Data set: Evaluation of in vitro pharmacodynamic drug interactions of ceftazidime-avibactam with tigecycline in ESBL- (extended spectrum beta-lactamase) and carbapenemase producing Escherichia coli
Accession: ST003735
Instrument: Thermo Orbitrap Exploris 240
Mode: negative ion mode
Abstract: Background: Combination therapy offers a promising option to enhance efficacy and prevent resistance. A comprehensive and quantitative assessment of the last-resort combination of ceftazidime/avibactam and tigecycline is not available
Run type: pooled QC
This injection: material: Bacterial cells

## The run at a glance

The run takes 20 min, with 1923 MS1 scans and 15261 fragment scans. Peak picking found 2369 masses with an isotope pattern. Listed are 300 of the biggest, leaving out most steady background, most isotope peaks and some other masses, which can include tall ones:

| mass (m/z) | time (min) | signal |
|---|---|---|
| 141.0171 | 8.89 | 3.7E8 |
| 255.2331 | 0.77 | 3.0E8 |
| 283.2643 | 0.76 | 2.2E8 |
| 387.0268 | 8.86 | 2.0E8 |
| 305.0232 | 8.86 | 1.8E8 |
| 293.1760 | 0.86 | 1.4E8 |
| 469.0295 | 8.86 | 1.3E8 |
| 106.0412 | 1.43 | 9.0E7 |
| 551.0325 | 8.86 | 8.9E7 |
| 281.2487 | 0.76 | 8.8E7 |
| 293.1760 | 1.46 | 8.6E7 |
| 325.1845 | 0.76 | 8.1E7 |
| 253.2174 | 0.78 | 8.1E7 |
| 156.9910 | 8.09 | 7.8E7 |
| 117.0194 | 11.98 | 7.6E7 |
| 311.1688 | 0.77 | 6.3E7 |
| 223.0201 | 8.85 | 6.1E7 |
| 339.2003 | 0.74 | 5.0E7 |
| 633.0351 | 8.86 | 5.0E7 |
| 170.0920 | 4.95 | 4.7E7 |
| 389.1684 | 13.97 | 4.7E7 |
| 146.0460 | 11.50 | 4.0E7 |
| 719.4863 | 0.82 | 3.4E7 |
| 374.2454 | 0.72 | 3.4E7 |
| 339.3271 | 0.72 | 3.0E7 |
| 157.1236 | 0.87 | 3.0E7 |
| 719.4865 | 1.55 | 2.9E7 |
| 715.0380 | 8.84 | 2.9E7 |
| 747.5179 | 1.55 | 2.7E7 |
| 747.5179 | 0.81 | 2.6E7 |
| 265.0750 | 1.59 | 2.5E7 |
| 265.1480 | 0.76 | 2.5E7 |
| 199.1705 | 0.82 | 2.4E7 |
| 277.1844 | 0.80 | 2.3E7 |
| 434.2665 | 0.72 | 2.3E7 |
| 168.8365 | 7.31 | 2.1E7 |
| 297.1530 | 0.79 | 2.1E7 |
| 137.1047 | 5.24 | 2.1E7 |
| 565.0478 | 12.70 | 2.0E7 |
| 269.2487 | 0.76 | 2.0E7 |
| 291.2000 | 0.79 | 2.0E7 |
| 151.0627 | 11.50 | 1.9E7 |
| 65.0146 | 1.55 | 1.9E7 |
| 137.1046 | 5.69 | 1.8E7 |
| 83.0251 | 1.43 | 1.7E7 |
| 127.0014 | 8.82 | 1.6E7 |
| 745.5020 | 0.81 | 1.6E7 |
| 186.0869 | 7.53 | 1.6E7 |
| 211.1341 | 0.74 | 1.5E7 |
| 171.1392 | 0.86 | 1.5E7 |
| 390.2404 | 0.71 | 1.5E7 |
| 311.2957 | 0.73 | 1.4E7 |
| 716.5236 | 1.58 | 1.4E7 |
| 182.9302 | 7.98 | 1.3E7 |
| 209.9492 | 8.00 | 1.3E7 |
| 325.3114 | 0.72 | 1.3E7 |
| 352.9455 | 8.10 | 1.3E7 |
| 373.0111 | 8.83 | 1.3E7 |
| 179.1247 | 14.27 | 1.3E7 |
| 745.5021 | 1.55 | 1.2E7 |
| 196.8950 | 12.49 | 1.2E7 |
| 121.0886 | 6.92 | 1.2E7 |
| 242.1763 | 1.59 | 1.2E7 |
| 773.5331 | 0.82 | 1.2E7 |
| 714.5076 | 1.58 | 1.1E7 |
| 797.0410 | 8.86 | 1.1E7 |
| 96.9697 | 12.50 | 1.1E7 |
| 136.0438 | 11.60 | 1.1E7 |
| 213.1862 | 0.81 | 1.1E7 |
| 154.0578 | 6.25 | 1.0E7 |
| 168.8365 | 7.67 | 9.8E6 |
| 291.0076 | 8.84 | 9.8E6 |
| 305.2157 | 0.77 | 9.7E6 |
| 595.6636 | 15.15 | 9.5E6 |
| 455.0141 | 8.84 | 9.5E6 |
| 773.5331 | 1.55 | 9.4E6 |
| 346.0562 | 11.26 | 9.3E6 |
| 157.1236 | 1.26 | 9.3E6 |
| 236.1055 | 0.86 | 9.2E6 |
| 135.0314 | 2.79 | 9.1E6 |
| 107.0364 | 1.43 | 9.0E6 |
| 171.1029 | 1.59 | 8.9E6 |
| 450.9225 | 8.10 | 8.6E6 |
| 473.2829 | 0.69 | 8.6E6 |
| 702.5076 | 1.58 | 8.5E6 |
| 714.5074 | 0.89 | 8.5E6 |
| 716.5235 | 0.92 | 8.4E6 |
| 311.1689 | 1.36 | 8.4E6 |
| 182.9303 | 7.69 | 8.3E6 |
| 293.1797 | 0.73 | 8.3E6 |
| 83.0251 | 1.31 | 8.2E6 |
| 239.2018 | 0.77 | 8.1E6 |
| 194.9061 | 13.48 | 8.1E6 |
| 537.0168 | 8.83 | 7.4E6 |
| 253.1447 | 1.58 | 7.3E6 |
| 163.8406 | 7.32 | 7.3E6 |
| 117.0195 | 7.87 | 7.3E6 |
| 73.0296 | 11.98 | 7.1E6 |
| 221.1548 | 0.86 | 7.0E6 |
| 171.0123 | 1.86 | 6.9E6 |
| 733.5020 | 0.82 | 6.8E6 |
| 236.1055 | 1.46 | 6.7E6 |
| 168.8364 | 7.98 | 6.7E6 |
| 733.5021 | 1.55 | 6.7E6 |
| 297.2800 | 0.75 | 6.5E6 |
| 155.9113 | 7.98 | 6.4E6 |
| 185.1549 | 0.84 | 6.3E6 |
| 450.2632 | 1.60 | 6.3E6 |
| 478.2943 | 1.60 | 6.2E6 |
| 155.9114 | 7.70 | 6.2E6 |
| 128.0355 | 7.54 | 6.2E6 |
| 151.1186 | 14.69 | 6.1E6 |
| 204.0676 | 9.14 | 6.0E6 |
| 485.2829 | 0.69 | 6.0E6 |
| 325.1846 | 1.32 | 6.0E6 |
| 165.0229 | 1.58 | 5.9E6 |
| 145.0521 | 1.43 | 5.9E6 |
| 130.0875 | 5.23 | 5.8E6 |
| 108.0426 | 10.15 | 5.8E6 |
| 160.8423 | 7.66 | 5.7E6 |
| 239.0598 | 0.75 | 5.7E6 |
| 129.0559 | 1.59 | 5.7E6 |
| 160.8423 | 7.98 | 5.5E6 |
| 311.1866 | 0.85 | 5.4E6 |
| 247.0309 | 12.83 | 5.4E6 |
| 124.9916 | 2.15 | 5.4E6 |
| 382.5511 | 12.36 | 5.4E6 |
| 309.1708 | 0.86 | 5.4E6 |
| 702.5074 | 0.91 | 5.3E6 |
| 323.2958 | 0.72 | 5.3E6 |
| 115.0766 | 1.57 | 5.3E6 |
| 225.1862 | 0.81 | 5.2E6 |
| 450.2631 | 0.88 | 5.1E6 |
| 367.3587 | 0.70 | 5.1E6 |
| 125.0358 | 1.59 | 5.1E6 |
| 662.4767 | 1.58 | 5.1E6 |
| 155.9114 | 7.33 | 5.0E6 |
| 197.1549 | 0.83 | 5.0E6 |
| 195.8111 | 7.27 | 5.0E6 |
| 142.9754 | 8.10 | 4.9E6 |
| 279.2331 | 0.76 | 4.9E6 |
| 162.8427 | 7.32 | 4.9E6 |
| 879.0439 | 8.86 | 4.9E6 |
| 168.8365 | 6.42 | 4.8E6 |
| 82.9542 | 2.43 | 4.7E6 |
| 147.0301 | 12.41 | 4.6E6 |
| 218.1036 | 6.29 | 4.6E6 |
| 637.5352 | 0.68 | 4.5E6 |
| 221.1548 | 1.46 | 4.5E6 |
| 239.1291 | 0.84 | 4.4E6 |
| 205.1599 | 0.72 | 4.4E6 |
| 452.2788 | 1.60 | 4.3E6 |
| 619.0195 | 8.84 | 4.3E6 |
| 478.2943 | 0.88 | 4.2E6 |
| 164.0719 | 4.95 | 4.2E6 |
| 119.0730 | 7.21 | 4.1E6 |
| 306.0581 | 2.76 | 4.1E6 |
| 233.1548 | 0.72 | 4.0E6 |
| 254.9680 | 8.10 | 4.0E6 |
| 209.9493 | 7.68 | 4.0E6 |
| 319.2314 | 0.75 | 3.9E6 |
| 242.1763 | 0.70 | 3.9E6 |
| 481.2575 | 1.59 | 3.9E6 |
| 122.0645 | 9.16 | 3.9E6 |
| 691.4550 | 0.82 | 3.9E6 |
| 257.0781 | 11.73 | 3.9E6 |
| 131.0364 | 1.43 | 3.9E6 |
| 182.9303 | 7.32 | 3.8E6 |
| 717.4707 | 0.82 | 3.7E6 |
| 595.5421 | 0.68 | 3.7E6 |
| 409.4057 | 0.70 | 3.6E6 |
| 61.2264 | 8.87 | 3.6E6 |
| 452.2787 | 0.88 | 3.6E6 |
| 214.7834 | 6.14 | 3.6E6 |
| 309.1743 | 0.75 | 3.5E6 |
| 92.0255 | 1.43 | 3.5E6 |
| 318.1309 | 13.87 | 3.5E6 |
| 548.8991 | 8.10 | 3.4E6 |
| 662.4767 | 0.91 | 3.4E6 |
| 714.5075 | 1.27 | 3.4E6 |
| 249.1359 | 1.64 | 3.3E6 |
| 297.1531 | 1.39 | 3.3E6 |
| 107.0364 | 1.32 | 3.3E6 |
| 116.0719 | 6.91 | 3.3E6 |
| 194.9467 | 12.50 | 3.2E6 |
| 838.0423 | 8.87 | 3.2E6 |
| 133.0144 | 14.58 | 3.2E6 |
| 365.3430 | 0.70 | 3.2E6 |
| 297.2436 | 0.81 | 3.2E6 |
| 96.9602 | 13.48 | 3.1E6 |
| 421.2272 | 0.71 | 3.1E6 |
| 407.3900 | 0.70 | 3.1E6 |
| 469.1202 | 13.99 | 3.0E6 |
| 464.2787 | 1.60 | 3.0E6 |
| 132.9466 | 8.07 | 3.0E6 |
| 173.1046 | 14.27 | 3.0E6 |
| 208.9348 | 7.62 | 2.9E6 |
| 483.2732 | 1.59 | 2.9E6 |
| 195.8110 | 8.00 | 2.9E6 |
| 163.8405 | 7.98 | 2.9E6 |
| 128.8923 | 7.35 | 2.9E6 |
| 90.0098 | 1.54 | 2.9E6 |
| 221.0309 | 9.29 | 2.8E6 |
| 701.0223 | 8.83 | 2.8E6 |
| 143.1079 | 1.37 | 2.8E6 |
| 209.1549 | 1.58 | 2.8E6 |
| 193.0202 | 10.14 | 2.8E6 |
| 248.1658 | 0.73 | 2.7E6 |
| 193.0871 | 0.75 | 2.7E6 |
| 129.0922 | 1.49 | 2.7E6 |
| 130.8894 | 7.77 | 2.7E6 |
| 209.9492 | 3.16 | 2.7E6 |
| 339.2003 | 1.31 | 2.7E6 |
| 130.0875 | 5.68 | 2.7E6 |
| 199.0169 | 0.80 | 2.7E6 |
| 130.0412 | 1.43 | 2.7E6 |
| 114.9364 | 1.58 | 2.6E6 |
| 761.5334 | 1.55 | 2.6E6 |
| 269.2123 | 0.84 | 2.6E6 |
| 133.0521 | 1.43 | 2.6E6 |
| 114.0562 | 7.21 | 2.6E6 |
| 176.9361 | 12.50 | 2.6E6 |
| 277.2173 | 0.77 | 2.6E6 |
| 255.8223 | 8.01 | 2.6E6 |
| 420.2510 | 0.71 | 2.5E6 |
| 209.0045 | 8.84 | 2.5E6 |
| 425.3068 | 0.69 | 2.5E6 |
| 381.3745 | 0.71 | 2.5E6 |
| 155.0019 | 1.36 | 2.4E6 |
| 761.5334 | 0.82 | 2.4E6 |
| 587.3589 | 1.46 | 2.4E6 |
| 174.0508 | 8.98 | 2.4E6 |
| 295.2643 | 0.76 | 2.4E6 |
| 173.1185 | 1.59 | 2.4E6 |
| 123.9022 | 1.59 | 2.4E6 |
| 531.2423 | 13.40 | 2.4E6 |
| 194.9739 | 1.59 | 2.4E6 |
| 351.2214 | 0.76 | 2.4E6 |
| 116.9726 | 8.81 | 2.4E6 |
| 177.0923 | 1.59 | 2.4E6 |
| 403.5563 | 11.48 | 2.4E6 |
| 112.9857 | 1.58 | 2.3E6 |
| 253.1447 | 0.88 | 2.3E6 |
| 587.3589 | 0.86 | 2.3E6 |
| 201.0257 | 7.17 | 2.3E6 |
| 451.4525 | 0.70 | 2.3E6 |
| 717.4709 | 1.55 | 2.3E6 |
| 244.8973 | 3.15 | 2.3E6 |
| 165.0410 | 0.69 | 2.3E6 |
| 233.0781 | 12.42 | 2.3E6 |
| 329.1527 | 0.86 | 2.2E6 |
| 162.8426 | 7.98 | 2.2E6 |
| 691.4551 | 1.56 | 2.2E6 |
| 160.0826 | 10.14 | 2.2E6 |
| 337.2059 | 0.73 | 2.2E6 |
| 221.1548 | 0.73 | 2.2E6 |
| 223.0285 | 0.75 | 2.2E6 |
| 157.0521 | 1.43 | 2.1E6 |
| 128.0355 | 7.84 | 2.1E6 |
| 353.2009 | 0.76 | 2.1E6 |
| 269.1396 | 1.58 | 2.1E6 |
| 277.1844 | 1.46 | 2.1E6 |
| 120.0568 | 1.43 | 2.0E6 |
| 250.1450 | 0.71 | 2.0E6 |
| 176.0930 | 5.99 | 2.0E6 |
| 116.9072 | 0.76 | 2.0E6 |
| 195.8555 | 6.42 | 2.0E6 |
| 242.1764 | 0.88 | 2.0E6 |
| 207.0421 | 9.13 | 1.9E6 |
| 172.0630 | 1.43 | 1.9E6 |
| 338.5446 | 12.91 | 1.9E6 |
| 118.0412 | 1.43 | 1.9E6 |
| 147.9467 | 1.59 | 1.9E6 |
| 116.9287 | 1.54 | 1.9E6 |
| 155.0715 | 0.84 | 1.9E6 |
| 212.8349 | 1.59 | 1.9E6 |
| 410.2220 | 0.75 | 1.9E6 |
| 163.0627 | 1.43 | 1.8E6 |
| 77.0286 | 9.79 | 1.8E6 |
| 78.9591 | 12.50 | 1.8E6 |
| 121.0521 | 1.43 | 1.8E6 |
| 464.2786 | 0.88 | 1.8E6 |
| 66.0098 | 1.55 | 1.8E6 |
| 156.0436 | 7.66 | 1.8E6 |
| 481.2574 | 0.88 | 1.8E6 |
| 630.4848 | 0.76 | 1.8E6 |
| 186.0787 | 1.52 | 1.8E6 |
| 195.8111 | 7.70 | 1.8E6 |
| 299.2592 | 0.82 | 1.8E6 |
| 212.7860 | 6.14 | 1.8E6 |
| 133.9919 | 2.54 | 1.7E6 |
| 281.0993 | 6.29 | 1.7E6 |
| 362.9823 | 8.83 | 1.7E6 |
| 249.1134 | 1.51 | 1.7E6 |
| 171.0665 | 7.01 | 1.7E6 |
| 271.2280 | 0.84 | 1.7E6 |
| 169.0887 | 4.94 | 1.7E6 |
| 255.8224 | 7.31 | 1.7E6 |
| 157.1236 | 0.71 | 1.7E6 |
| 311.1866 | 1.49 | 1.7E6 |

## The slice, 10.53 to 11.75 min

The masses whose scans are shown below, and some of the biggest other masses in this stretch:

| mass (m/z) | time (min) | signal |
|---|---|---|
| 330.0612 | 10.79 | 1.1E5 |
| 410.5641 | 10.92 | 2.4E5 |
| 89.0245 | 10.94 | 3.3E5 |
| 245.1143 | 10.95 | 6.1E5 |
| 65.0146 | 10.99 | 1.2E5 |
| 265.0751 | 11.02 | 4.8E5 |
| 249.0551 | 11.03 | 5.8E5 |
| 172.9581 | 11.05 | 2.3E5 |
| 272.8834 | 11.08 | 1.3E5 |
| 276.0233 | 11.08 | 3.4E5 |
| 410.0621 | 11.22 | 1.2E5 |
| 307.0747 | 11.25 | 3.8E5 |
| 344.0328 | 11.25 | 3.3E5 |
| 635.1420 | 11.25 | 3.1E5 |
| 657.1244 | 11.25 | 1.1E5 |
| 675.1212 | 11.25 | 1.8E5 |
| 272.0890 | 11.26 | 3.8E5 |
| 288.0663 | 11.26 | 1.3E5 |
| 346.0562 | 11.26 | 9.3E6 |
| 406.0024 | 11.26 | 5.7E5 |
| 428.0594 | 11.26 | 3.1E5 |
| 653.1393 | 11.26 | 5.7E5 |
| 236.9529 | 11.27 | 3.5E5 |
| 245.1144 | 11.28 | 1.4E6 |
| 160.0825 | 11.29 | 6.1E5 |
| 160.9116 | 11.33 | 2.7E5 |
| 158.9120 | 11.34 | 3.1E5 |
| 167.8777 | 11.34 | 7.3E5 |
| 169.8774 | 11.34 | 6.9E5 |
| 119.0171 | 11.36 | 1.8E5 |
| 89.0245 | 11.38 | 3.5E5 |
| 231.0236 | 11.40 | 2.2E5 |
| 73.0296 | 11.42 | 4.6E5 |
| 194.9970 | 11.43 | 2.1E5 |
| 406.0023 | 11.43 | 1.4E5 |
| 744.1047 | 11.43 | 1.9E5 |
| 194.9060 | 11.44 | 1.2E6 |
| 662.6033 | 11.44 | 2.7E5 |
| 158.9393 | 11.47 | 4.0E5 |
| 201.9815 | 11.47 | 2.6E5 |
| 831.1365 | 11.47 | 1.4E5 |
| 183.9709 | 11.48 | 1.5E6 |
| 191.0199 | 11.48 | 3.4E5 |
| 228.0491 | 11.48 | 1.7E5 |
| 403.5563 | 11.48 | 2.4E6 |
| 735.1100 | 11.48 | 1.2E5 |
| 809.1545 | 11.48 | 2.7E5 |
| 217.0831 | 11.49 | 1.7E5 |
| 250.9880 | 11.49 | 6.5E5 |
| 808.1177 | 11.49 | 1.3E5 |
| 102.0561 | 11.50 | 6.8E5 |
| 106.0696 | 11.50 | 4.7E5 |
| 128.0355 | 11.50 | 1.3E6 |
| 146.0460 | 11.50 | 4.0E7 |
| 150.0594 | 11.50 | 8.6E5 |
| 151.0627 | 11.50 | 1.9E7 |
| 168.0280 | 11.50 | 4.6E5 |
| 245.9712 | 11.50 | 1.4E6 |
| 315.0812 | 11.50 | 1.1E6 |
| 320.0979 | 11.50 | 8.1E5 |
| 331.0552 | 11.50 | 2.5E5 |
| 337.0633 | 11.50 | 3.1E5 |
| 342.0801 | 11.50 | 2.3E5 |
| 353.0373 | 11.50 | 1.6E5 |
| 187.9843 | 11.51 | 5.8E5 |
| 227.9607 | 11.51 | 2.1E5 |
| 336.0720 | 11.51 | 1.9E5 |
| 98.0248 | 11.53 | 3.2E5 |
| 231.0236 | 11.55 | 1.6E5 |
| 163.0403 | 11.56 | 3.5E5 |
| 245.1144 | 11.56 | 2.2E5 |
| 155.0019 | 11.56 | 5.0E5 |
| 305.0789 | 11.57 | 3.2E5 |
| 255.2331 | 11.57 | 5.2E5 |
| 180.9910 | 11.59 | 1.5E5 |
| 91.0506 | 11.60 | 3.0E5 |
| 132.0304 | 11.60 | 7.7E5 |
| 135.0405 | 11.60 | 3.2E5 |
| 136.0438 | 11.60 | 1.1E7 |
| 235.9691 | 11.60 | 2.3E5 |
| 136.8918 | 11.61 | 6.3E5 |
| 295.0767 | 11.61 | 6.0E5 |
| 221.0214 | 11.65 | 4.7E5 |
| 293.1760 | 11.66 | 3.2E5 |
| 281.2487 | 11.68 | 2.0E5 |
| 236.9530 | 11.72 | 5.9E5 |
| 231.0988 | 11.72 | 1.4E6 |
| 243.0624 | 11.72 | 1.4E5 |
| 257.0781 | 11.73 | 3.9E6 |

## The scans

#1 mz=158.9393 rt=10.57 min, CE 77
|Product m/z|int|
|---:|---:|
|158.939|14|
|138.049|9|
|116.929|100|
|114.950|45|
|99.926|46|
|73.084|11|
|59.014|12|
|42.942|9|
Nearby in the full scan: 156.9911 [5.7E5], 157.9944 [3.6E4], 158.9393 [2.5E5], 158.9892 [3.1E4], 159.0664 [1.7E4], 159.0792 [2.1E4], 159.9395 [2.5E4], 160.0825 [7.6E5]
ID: Likely inorganic or metal-containing ion.

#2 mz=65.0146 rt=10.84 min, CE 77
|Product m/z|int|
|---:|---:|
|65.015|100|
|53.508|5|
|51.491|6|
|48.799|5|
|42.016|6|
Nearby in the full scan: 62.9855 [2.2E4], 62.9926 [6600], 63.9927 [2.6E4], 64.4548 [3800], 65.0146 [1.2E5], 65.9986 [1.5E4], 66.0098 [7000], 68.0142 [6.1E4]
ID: Ion formula C3HN2-; adduct and structure open. This scan alone may not settle the call.

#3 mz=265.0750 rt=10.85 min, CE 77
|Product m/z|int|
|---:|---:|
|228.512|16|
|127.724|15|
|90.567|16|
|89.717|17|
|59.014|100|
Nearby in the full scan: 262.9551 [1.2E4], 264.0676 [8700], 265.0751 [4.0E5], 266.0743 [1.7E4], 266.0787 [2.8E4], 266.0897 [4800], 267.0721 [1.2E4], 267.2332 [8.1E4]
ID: Ion C10H17O6S-, likely [M-H]- of C10H18O6S; structure open. This scan alone may not settle the call.
Fragment ions:
- 59.014 C2H3O2-

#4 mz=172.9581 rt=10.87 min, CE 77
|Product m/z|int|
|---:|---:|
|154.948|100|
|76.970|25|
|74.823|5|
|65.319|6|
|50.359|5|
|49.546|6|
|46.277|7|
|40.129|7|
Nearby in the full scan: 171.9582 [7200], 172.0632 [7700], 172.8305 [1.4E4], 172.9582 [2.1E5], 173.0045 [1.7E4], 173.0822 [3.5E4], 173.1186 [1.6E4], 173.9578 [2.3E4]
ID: Best ion formula, uncertain: C2H5O5S2-. This scan alone may not settle the call.
Fragment ions:
- 154.948 C2H3O4S2- (loss of H2O)
- 76.970 CHO2S- (loss of CH4O3S)

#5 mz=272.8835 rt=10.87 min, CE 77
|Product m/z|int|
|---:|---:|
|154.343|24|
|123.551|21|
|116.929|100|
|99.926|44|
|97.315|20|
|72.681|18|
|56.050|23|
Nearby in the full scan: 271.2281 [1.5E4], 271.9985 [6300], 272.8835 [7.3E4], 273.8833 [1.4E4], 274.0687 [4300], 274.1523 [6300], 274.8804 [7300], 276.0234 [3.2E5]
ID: Likely inorganic or metal-containing ion. This scan alone may not settle the call.

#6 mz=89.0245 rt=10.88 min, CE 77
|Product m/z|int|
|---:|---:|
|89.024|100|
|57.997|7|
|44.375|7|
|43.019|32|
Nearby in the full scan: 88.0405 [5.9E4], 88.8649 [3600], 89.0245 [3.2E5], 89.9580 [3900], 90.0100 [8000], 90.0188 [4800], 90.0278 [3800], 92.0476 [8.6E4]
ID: Ion formula C3H5O3-; adduct and structure open. This scan alone may not settle the call.
Fragment ions:
- 89.024 C3H5O3- precursor
- 43.019 C2H3O- (loss of CH2O2)

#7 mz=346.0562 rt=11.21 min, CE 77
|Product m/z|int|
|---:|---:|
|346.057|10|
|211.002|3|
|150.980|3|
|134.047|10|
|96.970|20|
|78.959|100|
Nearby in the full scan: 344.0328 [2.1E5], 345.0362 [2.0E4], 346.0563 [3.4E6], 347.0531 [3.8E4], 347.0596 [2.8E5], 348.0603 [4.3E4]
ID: Putatively adenosine 5'-monophosphate (C10H14N5O7P, [M-H]-): Nc1ncnc2c1ncn2C1OC(COP(=O)(O)O)C(O)C1O Could also be 3'-AMP (Nc1ncnc2c1ncn2C1OC(CO)C(OP(=O)(O)O)C1O). Class: Nucleosides, nucleotides, and analogues > Purine nucleotides.
Fragment ions:
- 346.057 C10H13N5O7P- precursor
- 211.002 C5H8O7P-
- 150.980 C3H4O5P-
- 134.047 C5H4N5-
- 96.970 H2O4P-
- 78.959 O3P-

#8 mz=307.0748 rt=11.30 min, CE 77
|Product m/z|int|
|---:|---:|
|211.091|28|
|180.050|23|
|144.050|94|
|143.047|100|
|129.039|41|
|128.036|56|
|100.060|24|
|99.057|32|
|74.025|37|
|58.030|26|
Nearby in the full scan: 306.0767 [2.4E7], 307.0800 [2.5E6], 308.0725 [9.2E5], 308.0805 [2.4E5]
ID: Unknown. The spectrum may be mixed.

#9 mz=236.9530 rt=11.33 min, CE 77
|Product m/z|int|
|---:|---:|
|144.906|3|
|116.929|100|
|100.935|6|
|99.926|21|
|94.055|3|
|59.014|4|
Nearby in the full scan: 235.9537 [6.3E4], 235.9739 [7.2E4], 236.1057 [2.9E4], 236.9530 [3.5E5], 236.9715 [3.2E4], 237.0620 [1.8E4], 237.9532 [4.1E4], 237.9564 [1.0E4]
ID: Likely inorganic or metal-containing ion. This scan alone may not settle the call.

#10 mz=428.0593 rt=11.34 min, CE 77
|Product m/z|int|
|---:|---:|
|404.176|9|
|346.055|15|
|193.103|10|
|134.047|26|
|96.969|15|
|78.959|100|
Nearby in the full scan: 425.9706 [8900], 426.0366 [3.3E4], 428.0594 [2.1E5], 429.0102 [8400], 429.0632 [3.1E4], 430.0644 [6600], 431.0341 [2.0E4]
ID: Comes out with scan 7, and together they fit one molecule, C10H14N5O7P, as [M-H]- there and [M-H+CH3COONa]- here. Going by this scan only: Unassigned.

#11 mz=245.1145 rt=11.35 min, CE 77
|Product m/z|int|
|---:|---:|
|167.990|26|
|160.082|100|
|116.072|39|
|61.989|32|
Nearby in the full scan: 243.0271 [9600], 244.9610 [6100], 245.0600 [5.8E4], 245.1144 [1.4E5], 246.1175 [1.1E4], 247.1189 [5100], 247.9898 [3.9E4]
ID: Ion formula C10H17N2O5-; adduct and structure open. This scan alone may not settle the call. Much of the strong signal is not assigned to this ion.

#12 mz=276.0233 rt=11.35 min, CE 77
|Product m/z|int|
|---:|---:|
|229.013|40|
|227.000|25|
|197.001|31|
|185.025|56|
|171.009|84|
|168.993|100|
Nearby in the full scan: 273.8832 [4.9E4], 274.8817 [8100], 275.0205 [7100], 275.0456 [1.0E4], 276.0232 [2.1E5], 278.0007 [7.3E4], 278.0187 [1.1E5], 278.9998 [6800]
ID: Candidate ion formulas, none certain: C14H8ClFNO2- 0.43.

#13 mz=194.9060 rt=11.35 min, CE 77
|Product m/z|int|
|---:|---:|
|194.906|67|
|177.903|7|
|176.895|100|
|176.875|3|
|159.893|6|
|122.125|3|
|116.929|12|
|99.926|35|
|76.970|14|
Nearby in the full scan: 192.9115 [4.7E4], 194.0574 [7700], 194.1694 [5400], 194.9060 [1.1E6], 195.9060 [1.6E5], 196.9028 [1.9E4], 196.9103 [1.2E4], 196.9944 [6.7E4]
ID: Likely inorganic or metal-containing ion.

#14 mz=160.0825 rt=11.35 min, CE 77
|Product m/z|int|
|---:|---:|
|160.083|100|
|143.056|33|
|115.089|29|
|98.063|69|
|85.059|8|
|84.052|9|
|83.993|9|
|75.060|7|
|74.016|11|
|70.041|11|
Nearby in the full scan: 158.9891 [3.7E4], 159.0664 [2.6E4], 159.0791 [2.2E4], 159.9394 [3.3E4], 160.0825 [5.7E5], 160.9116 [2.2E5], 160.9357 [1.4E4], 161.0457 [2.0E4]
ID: Precursor loses NH3 to 143.056.

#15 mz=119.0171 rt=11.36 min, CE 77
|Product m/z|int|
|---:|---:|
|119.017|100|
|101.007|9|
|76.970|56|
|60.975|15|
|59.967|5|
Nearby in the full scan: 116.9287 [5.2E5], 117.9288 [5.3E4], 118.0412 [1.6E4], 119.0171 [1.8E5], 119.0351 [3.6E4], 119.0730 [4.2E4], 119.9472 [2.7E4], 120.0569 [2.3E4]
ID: Best ion formula, uncertain: C4H7O2S-. Likely class: Sulfonyls.
Fragment ions:
- 119.017 C4H7O2S- precursor
- 101.007 C4H5OS- (loss of H2O)
- 76.970 CHO2S- (loss of C3H6)
- 60.975 CHOS- (loss of C3H6O)

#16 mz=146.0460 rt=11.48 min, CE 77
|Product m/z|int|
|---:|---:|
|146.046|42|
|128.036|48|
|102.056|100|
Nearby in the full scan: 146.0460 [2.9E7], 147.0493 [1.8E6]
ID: C5H9NO4, seen as [M-H]-; assigned to glutamic acid, NC(CCC(=O)O)C(=O)O. Likely class: Carboxylic acids and derivatives.
Fragment ions:
- 146.046 C5H8NO4- precursor
- 128.036 C5H6NO3- (loss of H2O)
- 102.056 C4H8NO2- (loss of CO2)
Chance of each structure for C5H9NO4 [M-H]-:
- glutamic acid, NC(CCC(=O)O)C(=O)O, p=96%
- other, p=4%

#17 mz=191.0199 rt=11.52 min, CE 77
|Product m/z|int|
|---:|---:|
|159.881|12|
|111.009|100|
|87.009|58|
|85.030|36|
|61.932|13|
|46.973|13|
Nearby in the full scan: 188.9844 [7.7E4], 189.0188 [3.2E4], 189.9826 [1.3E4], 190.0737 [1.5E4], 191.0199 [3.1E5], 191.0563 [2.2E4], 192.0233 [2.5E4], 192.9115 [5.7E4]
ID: Likely Citric acid, O=C(O)CC(O)(CC(=O)O)C(=O)O or a close isomer (C6H8O7, [M-H]-). Likely class: Carboxylic acids and derivatives.
Fragment ions:
- 111.009 C5H3O3- (loss of CH4O4)
- 87.009 C3H3O3-
- 85.030 C4H5O2-
Chance of each structure for C6H8O7 [M-H]-:
- Citric acid, O=C(O)CC(O)(CC(=O)O)C(=O)O, p=46%
- other, p=54%

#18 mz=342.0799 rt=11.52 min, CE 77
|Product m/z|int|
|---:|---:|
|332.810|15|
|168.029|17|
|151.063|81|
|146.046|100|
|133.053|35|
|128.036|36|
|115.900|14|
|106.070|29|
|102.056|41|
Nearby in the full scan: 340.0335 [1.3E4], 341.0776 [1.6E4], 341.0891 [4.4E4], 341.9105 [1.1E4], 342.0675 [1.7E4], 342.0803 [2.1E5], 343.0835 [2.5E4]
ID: Not annotated.

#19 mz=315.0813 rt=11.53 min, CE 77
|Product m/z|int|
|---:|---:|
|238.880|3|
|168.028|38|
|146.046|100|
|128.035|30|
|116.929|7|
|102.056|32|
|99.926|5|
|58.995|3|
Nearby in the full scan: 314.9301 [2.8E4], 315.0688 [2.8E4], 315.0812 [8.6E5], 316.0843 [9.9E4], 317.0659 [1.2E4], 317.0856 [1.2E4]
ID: Appears at about the same time as scan 16, and together they fit one molecule, C5H9NO4, as [M-H]- there and [2M+Na-2H]- here. Without that clue: No annotation.

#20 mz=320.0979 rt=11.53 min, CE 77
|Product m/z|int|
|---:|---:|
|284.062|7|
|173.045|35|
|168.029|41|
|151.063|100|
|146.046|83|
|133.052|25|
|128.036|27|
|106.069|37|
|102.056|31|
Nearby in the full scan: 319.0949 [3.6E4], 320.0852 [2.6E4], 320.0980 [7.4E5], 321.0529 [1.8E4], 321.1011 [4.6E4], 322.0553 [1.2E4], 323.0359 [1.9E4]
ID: Probably not a sample metabolite as such: magnesium adduct ion, MgC12H16N4O5-.

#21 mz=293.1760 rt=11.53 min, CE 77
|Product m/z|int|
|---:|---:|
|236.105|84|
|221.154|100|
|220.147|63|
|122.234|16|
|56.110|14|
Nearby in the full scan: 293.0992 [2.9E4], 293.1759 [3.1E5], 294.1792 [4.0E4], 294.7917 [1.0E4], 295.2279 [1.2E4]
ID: Ion C17H25O4-, likely [M-H]- of C17H26O4; structure open.
Fragment ions:
- 236.105 C13H16O4-•
- 220.147 C14H20O2-•
Chance of each structure for C17H26O4 [M-H]-:
- CC(C)(C)C1=CC(O)(CCC(=O)O)C=C(C(C)(C)C)C1=O, p=36%
- CCOC(=O)C1=CC(O)(C(C)(C)C)C(=O)C(C(C)(C)C)=C1, p=4%
- (3,5-ditert-butyl-4-hydroxyphenyl) 3-hydroxypropanoate, CC(C)(C)c1cc(OC(=O)CCO)cc(C(C)(C)C)c1O, p=4%
- other, p=56%

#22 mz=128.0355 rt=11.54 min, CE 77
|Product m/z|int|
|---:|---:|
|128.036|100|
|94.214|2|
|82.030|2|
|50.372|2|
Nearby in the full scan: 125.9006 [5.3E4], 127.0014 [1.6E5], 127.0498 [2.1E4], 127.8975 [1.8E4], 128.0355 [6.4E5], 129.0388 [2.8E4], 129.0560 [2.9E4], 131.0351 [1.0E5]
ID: Appears at about the same time as scan 16, which has this ion among its fragments, so it may be a piece formed before the scan. Without that clue: Ion formula C5H6NO3-; adduct and structure open. This scan alone may not settle the call.

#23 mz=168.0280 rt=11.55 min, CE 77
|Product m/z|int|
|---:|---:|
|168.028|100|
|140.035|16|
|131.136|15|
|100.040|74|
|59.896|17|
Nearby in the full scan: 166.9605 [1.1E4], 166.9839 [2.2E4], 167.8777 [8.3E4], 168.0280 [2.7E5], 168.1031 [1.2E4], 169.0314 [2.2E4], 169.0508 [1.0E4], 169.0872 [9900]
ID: Appears at about the same time as scan 16, and together they fit one molecule, C5H9NO4, as [M-H]- there and [M+Na-2H]- here. Going by this scan only: Probably not a sample metabolite as such: salt cluster ion, C5H7NO4Na-. This scan alone may not settle the call.

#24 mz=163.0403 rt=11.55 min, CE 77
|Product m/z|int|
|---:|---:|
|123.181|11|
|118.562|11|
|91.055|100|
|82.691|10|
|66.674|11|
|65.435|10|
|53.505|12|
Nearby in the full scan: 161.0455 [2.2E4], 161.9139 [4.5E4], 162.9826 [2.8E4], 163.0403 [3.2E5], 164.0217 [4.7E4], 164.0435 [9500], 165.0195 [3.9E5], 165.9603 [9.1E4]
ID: Ion C9H7O3-, likely [M-H]- of C9H8O3; structure open. This scan alone may not settle the call.
Fragment ions:
- 91.055 C7H7- (loss of C2O3)
Chance of each structure for C9H8O3 [M-H]-:
- Phenylpyruvic acid, O=C(O)C(=O)Cc1ccccc1, p=32%
- 4-oxatricyclo[5.2.1.02,6]dec-1-ene-3,5-dione, O=C1OC(=O)C2C1=C1CCC2C1, p=5%
- other, p=63%

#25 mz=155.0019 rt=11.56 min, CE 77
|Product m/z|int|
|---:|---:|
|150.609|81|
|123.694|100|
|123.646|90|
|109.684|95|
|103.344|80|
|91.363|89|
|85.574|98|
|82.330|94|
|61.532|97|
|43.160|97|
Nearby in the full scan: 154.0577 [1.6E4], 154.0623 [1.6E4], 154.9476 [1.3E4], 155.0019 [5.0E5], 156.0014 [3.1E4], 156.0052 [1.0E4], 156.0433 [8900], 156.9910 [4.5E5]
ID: Best ion formula, uncertain: C3H7O5S-. This scan alone may not settle the call. Much of the strong signal is not assigned to this ion.

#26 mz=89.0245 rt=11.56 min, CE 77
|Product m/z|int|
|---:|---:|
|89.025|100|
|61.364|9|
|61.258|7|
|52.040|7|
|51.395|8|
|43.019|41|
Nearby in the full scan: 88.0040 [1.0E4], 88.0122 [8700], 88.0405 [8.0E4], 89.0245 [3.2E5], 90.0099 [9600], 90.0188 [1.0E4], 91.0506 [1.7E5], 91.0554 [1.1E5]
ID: Ion formula C3H5O3-; adduct and structure open. This scan alone may not settle the call.
Fragment ions:
- 89.025 C3H5O3- precursor
- 43.019 C2H3O- (loss of CH2O2)

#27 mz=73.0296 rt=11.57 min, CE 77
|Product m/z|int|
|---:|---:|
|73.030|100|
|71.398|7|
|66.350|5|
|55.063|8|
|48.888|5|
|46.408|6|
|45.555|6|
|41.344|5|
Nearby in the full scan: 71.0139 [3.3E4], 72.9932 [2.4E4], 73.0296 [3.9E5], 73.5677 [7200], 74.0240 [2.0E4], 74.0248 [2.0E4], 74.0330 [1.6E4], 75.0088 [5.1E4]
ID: Best ion formula, uncertain: C3H5O2-. This scan alone may not settle the call.

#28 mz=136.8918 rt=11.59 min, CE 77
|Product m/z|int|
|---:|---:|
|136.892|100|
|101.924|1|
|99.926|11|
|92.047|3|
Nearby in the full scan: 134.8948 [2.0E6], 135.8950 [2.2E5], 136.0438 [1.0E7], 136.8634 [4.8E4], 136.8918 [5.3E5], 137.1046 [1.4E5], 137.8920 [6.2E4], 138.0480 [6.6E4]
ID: Likely inorganic or metal-containing ion.

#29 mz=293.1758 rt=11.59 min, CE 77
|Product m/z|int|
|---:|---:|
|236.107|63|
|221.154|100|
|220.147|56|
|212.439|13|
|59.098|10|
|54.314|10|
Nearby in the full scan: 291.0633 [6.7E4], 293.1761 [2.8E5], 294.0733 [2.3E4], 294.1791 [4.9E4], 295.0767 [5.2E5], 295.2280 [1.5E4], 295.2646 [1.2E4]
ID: Ion C17H25O4-, likely [M-H]- of C17H26O4; structure open.
Fragment ions:
- 236.107 C13H16O4-•
- 221.154 C14H21O2- (loss of C3H4O2)
- 220.147 C14H20O2-•
Chance of each structure for C17H26O4 [M-H]-:
- CC(C)(C)C1=CC(O)(CCC(=O)O)C=C(C(C)(C)C)C1=O, p=36%
- CCOC(=O)C1=CC(O)(C(C)(C)C)C(=O)C(C(C)(C)C)=C1, p=4%
- (3,5-ditert-butyl-4-hydroxyphenyl) 3-hydroxypropanoate, CC(C)(C)c1cc(OC(=O)CCO)cc(C(C)(C)C)c1O, p=4%
- other, p=56%

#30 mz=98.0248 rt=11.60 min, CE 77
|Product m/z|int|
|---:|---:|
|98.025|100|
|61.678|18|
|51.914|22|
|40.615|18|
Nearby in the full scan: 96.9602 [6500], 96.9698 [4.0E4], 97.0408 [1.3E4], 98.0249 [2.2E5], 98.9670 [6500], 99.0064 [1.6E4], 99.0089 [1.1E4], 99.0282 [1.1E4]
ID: Ion formula C4H4NO2-; adduct and structure open. This scan alone may not settle the call.

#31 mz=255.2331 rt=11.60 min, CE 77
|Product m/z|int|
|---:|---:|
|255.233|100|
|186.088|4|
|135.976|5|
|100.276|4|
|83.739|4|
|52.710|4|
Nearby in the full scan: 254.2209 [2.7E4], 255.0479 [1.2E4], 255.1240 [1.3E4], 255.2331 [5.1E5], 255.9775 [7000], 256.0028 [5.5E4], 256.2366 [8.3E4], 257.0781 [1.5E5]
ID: Best ion formula, uncertain: C16H31O2-. This scan alone may not settle the call.

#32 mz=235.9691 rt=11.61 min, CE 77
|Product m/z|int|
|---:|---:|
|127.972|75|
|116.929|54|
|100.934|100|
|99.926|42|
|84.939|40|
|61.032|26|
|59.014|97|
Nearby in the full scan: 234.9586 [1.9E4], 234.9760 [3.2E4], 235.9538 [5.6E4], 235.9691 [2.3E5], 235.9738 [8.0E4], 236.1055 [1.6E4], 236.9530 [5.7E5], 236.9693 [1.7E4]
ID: Likely inorganic or metal-containing ion.

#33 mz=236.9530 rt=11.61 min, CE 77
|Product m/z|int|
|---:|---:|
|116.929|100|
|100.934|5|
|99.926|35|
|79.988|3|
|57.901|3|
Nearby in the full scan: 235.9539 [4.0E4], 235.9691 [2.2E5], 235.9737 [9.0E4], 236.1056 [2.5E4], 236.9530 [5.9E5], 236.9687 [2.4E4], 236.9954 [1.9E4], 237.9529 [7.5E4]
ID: Likely inorganic or metal-containing ion. This scan alone may not settle the call.

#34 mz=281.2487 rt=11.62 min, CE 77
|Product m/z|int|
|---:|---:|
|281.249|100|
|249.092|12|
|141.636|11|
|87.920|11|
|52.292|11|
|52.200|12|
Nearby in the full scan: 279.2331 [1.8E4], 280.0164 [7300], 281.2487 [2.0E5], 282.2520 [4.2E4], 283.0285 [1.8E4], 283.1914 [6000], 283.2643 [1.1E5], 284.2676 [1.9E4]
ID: Ion formula C18H33O2-; adduct and structure open. This scan alone may not settle the call.

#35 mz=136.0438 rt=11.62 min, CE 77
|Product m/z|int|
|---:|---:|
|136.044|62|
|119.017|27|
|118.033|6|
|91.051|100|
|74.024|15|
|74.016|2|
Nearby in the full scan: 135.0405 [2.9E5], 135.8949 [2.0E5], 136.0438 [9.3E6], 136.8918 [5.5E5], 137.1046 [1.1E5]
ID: Best ion formula, uncertain: C4H10NO2S-.

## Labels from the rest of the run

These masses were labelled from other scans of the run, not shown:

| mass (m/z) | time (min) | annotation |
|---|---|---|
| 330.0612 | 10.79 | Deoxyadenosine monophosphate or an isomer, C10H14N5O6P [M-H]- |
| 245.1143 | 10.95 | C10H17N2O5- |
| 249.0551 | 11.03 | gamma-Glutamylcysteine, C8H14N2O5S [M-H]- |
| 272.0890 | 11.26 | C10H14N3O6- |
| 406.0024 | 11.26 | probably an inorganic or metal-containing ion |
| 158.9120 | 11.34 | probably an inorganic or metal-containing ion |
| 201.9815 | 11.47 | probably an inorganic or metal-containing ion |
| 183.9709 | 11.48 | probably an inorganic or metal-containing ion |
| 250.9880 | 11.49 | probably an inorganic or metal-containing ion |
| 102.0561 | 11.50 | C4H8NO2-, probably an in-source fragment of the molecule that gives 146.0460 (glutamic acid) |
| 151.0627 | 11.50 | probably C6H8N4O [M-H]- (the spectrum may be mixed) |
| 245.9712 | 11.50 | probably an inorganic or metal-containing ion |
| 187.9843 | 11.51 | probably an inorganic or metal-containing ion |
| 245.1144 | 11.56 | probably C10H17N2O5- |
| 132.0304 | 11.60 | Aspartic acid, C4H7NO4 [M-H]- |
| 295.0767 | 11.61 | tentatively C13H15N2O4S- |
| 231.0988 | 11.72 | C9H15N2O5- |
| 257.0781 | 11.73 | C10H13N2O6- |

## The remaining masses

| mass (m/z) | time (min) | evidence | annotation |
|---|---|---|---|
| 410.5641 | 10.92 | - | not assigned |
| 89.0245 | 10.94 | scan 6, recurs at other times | probably C3H5O3- (perhaps background, or a peak's tail) |
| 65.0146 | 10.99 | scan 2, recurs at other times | probably C3HN2- (perhaps background, or a peak's tail) |
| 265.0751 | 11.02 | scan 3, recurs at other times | probably C10H18O6S [M-H]- (perhaps background, or a peak's tail) |
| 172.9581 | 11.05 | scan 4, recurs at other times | tentatively C2H5O5S2- (perhaps background, or a peak's tail) |
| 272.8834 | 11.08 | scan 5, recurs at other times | probably an inorganic or metal-containing ion (perhaps background, or a peak's tail) |
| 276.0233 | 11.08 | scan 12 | not assigned |
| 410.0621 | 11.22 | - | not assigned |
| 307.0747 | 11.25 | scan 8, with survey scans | probably an isotope peak of 306.0767 |
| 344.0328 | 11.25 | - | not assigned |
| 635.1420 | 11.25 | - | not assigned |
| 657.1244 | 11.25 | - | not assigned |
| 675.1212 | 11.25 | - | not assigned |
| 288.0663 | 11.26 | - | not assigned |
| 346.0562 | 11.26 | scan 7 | putatively adenosine 5'-monophosphate or an isomer, C10H14N5O7P [M-H]- |
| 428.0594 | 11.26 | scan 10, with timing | probably [M-H+CH3COONa]- of the molecule that gives 346.0562 (putatively adenosine 5'-monophosphate or an isomer) |
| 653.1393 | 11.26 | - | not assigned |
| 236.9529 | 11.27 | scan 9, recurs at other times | probably an inorganic or metal-containing ion (perhaps background, or a peak's tail) |
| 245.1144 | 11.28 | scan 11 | probably C10H17N2O5- (the spectrum may be mixed) |
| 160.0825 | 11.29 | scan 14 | not assigned |
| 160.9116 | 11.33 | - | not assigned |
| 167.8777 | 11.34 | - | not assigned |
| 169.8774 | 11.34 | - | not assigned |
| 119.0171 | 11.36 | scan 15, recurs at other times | tentatively C4H7O2S- (perhaps background, or a peak's tail) |
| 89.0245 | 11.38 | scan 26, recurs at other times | probably C3H5O3- (perhaps background, or a peak's tail) |
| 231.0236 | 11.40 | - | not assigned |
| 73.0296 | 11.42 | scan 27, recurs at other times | tentatively C3H5O2- (perhaps background, or a peak's tail) |
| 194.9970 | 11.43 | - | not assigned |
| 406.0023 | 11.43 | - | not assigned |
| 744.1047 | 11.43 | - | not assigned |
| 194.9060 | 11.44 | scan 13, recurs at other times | probably an inorganic or metal-containing ion (perhaps background, or a peak's tail) |
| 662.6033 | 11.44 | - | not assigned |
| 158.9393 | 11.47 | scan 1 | probably an inorganic or metal-containing ion |
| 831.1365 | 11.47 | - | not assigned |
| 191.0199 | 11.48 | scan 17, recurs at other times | likely Citric acid or an isomer, C6H8O7 [M-H]- (perhaps background, or a peak's tail) |
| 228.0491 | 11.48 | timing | probably [M-H+CH3COONa]- of the molecule that gives 146.0460 (glutamic acid) |
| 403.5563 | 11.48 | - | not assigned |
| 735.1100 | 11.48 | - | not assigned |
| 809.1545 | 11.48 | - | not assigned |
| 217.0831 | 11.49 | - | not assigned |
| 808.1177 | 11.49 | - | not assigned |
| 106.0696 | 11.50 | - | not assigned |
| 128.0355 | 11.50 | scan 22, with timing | C5H6NO3-, probably an in-source fragment of the molecule that gives 146.0460 (glutamic acid) |
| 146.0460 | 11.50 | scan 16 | glutamic acid, C5H9NO4 [M-H]- |
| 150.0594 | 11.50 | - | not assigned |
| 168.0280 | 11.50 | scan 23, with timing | probably [M+Na-2H]- of the molecule that gives 146.0460 (glutamic acid) |
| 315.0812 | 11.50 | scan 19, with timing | probably [2M+Na-2H]- of the molecule that gives 146.0460 (glutamic acid) |
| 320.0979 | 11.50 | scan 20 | probably a magnesium adduct ion |
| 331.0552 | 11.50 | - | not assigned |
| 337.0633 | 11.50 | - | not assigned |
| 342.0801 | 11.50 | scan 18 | not assigned |
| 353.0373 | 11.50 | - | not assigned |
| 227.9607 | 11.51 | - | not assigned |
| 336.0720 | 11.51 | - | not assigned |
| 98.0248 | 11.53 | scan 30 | probably C4H4NO2- |
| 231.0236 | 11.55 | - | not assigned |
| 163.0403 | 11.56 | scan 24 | probably C9H8O3 [M-H]- |
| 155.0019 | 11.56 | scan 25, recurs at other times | tentatively C3H7O5S- (the spectrum may be mixed) (perhaps background, or a peak's tail) |
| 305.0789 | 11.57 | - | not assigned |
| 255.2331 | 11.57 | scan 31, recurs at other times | tentatively C16H31O2- (perhaps background, or a peak's tail) |
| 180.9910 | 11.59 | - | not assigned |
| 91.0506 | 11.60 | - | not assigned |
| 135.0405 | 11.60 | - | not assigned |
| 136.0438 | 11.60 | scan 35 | tentatively C4H10NO2S- |
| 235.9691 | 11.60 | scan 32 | probably an inorganic or metal-containing ion |
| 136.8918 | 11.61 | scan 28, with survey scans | probably an isotope peak of 134.8948 |
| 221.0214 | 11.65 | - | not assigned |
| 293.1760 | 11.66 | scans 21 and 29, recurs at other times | probably C17H26O4 [M-H]- (perhaps background, or a peak's tail) |
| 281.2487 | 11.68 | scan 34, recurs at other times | probably C18H33O2- (perhaps background, or a peak's tail) |
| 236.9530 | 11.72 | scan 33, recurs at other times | probably an inorganic or metal-containing ion (perhaps background, or a peak's tail) |
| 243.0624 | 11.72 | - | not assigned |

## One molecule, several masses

- At 11.26 min, 2 masses probably come from one molecule, putatively adenosine 5'-monophosphate or an isomer (C10H14N5O7P): 346.0562 [M-H]- and 428.0594 [M-H+CH3COONa]-.
- At 11.50 min, 6 masses probably come from one molecule, glutamic acid (C5H9NO4): 146.0460 [M-H]-, 168.0280 [M+Na-2H]-, 228.0491 [M-H+CH3COONa]-, 315.0812 [2M+Na-2H]-, 102.0561 fragment and 128.0355 fragment.